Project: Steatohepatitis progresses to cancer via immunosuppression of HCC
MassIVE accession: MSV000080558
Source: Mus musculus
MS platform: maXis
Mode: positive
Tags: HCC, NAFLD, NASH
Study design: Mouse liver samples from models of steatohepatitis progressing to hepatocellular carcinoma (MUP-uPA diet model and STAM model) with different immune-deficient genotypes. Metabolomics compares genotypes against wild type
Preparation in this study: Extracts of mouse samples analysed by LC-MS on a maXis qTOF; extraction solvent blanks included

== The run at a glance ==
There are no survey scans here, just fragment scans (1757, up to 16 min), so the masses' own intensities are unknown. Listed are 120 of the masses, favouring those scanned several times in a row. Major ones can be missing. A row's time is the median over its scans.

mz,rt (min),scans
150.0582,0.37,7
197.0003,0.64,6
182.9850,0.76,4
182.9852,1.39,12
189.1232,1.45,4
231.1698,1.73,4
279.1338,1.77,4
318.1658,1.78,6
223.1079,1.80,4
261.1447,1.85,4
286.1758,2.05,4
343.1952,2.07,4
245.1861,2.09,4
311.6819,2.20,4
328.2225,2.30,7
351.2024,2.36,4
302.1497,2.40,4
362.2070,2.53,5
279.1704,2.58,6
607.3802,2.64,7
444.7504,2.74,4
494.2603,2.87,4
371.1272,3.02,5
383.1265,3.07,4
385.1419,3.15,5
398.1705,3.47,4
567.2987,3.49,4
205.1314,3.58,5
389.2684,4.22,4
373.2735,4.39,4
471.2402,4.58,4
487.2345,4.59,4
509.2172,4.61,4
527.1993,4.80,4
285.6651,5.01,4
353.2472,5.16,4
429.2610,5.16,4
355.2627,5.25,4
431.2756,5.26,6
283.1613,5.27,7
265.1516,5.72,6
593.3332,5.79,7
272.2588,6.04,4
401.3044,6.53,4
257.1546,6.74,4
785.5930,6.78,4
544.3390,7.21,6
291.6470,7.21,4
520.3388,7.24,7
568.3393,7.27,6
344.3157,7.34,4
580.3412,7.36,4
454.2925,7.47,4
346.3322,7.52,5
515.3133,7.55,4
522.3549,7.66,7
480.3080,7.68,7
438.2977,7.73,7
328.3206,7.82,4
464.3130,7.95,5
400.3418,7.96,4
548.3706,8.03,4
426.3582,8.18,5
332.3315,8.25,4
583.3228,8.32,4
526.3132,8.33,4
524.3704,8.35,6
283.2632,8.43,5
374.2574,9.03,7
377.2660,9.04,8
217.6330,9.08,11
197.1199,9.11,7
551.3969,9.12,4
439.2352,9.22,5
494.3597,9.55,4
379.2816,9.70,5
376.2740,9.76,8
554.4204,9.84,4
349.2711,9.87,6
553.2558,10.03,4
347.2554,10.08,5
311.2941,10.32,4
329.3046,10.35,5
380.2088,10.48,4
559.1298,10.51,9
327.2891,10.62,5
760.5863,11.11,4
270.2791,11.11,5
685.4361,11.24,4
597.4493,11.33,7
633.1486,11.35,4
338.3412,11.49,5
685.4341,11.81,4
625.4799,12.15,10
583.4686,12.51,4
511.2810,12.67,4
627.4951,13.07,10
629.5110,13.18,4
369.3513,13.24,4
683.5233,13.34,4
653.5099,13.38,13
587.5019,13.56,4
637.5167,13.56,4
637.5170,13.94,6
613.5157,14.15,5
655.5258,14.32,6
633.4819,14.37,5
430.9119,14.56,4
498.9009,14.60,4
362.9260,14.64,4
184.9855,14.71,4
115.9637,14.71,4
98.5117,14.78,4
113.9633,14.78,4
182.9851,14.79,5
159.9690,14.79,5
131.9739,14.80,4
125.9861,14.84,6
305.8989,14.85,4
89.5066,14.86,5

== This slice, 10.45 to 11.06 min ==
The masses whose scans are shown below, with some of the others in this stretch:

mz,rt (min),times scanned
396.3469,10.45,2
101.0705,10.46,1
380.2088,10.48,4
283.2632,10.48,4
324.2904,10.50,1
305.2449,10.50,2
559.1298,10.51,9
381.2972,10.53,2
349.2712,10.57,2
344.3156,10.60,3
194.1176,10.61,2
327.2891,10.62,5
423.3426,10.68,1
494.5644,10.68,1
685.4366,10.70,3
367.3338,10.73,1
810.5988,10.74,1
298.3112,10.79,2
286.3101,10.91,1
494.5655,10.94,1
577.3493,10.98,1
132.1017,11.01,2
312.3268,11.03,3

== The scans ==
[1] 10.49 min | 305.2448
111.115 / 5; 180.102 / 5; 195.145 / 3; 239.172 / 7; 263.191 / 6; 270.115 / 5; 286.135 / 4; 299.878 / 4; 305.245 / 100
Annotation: The ion is C18H34NaO2+. Another ion of the same compound would help confirm this.

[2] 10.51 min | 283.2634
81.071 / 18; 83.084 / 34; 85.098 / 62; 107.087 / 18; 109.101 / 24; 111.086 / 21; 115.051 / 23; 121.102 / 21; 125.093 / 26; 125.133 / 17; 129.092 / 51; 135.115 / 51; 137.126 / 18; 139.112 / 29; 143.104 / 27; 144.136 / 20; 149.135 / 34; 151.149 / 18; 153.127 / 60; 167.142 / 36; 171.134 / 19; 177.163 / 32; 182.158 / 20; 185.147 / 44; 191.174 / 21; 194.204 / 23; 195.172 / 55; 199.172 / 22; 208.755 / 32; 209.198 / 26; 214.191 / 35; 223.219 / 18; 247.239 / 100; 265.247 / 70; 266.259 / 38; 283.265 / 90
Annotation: Small ions: 153.127 C10H17O+, 139.112 C9H15O+, 125.133 C9H17+, 109.101 C8H13+. Formula: undetermined. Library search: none.

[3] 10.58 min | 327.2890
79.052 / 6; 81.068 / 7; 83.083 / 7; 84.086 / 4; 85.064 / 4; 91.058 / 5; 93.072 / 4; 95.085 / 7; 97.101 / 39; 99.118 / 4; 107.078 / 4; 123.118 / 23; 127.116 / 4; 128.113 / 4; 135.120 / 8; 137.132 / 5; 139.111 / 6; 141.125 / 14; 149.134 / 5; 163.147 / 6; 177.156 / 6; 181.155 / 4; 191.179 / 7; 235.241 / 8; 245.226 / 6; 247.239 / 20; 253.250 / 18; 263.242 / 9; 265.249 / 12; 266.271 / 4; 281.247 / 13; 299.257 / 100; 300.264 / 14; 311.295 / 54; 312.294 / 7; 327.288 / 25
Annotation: Ion formula probably C20H39O3+. This scan alone may not settle the call.
Peak formulas, by exact mass: m/z 85.064 C5H9O+; m/z 95.085 C7H11+; m/z 97.101 C7H13+; m/z 137.132 C10H17+; m/z 139.111 C9H15O+; m/z 163.147 C12H19+; m/z 235.241 C17H31+; m/z 245.226 C18H29+; m/z 281.247 C18H33O2+; m/z 299.257 C18H35O3+; m/z 327.288 C20H39O3+ precursor

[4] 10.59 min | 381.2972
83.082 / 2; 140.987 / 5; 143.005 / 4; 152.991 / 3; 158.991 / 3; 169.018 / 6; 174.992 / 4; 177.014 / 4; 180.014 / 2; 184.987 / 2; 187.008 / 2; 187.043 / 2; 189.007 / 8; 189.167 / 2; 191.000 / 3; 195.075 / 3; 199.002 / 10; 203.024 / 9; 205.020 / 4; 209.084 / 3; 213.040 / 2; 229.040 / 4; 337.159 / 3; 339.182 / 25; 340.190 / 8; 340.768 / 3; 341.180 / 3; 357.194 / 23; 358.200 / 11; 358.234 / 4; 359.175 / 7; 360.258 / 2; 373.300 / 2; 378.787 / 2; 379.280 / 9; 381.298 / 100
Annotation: Ion formula probably C21H42NaO4+. This scan alone may not settle the call.

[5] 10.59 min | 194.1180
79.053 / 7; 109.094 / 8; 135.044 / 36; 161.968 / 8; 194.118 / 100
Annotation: Ion formula probably C11H16NO2+.
Peak formulas, by exact mass: m/z 79.053 C6H7+; m/z 135.044 C8H7O2+; m/z 194.118 C11H16NO2+ precursor

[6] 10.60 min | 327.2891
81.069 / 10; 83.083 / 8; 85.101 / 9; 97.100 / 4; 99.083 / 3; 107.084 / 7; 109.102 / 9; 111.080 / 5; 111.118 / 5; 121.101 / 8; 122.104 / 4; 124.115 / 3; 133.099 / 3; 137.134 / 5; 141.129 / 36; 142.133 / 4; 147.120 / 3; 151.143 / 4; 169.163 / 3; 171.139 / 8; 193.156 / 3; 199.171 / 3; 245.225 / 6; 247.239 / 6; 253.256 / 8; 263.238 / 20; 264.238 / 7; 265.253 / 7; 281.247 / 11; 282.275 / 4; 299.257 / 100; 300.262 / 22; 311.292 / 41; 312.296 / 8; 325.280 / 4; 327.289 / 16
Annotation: Ion formula probably C20H39O3+. This scan alone may not settle the call.

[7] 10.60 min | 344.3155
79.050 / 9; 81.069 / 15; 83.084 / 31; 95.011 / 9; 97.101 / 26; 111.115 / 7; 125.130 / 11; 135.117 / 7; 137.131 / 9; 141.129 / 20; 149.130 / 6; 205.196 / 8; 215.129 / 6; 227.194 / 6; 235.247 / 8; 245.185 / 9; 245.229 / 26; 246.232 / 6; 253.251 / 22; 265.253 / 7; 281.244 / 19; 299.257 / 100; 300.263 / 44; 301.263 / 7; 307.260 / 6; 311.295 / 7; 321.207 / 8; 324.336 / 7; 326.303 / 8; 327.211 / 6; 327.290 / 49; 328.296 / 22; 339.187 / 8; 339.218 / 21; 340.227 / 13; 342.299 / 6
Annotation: The ion is C20H42NO3+. This scan alone may not settle the call.
Peak formulas, by exact mass: m/z 81.069 C6H9+; m/z 97.101 C7H13+; m/z 135.117 C10H15+; m/z 137.131 C10H17+; m/z 253.251 C17H33O+; m/z 265.253 C18H33O+; m/z 299.257 C18H35O3+; m/z 326.303 C20H40NO2+; m/z 327.290 C20H39O3+
Structure candidates for C20H38O3 [M+NH4]+, most likely first: ethyl 3-oxooctadecanoate, CCCCCCCCCCCCCCCC(=O)CC(=O)OCC (9%); ethyl 10-oxooctadecanoate, CCCCCCCCC(=O)CCCCCCCCC(=O)OCC (4%); something else (87%)

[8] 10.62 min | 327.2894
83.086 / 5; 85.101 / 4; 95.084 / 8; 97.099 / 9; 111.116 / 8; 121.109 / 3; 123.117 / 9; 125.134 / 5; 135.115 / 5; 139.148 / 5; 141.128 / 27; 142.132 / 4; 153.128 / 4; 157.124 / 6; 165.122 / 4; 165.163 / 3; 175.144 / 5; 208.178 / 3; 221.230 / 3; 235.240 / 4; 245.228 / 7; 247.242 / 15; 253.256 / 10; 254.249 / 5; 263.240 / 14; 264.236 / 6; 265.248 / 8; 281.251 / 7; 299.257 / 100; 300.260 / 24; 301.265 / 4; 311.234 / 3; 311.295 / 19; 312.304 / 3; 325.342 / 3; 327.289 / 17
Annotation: Ion formula probably C20H39O3+. This scan alone may not settle the call.
Peak formulas, by exact mass: m/z 83.086 C6H11+; m/z 85.101 C6H13+; m/z 111.116 C8H15+; m/z 123.117 C9H15+; m/z 139.148 C10H19+; m/z 141.128 C9H17O+; m/z 247.242 C18H31+; m/z 299.257 C18H35O3+; m/z 327.289 C20H39O3+ precursor

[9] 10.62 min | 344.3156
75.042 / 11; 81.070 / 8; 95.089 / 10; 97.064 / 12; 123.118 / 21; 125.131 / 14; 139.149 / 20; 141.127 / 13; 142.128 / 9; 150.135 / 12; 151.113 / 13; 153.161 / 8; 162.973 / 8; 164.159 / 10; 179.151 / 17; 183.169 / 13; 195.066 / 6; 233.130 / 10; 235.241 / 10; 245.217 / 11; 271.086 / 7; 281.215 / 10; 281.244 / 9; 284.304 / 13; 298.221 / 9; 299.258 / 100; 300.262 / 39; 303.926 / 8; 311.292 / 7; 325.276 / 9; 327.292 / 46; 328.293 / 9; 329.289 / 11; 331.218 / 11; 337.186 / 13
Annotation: The ion is C20H42NO3+.

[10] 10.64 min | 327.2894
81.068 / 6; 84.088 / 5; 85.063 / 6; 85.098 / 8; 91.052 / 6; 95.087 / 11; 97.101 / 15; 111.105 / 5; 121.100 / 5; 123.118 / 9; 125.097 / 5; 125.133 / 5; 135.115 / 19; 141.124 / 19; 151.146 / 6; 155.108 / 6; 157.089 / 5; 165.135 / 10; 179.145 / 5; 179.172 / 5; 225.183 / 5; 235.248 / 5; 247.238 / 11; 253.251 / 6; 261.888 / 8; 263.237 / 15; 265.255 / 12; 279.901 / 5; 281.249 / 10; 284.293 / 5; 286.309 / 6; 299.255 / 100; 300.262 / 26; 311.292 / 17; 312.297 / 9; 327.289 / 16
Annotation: Ion formula probably C20H39O3+. This scan alone may not settle the call.

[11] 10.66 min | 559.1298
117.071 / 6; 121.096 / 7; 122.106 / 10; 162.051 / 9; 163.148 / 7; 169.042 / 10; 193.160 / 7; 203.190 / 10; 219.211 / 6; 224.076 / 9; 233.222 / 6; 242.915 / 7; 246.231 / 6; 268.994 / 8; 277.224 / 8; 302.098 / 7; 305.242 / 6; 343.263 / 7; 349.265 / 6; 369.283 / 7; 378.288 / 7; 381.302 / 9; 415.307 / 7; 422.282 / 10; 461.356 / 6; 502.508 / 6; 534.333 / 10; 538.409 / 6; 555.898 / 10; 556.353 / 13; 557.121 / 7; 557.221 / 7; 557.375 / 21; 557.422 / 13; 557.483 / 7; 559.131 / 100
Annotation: Small ions: 163.148 C12H19+, 121.096 C4H13N2O2+. Formula: undetermined. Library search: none.

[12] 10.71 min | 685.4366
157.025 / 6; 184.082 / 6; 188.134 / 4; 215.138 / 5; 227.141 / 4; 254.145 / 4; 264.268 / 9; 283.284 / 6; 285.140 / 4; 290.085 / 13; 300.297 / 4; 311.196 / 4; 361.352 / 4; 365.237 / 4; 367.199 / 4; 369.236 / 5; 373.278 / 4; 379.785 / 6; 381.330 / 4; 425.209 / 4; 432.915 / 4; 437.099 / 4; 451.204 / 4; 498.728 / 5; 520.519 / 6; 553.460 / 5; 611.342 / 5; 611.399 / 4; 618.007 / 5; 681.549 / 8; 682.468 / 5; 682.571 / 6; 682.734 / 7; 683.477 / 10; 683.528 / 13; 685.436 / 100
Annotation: Ion formula probably C42H63NaO4P+. Another ion of the same compound would help confirm this.

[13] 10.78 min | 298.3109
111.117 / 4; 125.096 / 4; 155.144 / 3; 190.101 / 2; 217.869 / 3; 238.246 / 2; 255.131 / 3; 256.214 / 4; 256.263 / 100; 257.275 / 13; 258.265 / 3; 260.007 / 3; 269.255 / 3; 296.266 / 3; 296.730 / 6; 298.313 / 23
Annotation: Ion C19H40NO+, likely [M+H]+ of C19H39NO; structure open.
Peak formulas, by exact mass: m/z 256.263 C16H34NO+; m/z 298.313 C19H40NO+ precursor

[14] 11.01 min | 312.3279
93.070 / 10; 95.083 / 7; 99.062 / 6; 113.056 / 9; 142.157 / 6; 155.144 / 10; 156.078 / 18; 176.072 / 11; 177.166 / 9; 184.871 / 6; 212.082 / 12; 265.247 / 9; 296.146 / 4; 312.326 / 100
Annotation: Ion formula probably C20H42NO+. This scan alone may not settle the call.

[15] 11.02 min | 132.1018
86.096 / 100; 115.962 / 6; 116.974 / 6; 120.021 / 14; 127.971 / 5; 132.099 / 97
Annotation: Mass differences fit CH2O2 to 86.096. Small ions: 86.096 C5H12N+. Often a marker: 86.096 (leucine or isoleucine immonium); isomers are possible. Candidate ion formulas, none certain: C6H14NO2+, score 0.31. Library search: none.

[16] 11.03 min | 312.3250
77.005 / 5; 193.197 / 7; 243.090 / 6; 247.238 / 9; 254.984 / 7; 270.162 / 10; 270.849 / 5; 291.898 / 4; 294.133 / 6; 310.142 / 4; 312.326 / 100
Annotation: Ion formula probably C20H42NO+. This scan alone may not settle the call.

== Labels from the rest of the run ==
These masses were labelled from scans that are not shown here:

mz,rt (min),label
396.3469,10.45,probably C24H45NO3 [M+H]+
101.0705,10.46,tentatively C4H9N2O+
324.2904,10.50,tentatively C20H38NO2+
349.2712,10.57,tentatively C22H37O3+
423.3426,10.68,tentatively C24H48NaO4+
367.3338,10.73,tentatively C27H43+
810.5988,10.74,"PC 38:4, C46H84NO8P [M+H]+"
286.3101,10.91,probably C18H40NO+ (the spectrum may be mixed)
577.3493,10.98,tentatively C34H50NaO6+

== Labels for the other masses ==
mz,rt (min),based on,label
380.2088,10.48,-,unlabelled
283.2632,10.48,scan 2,unlabelled
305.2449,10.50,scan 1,probably C18H34NaO2+
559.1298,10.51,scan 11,unlabelled
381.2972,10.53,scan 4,tentatively C21H42NaO4+
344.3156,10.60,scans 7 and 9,probably C20H42NO3+
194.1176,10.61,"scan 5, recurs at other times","tentatively C11H16NO2+ (perhaps background, or a peak's tail)"
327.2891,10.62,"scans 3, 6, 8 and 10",tentatively C20H39O3+
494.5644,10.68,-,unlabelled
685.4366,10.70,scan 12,tentatively C42H63NaO4P+
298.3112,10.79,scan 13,probably C19H39NO [M+H]+
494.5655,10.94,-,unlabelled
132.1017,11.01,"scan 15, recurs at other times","unlabelled (perhaps background, or a peak's tail)"
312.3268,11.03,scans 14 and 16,tentatively C20H42NO+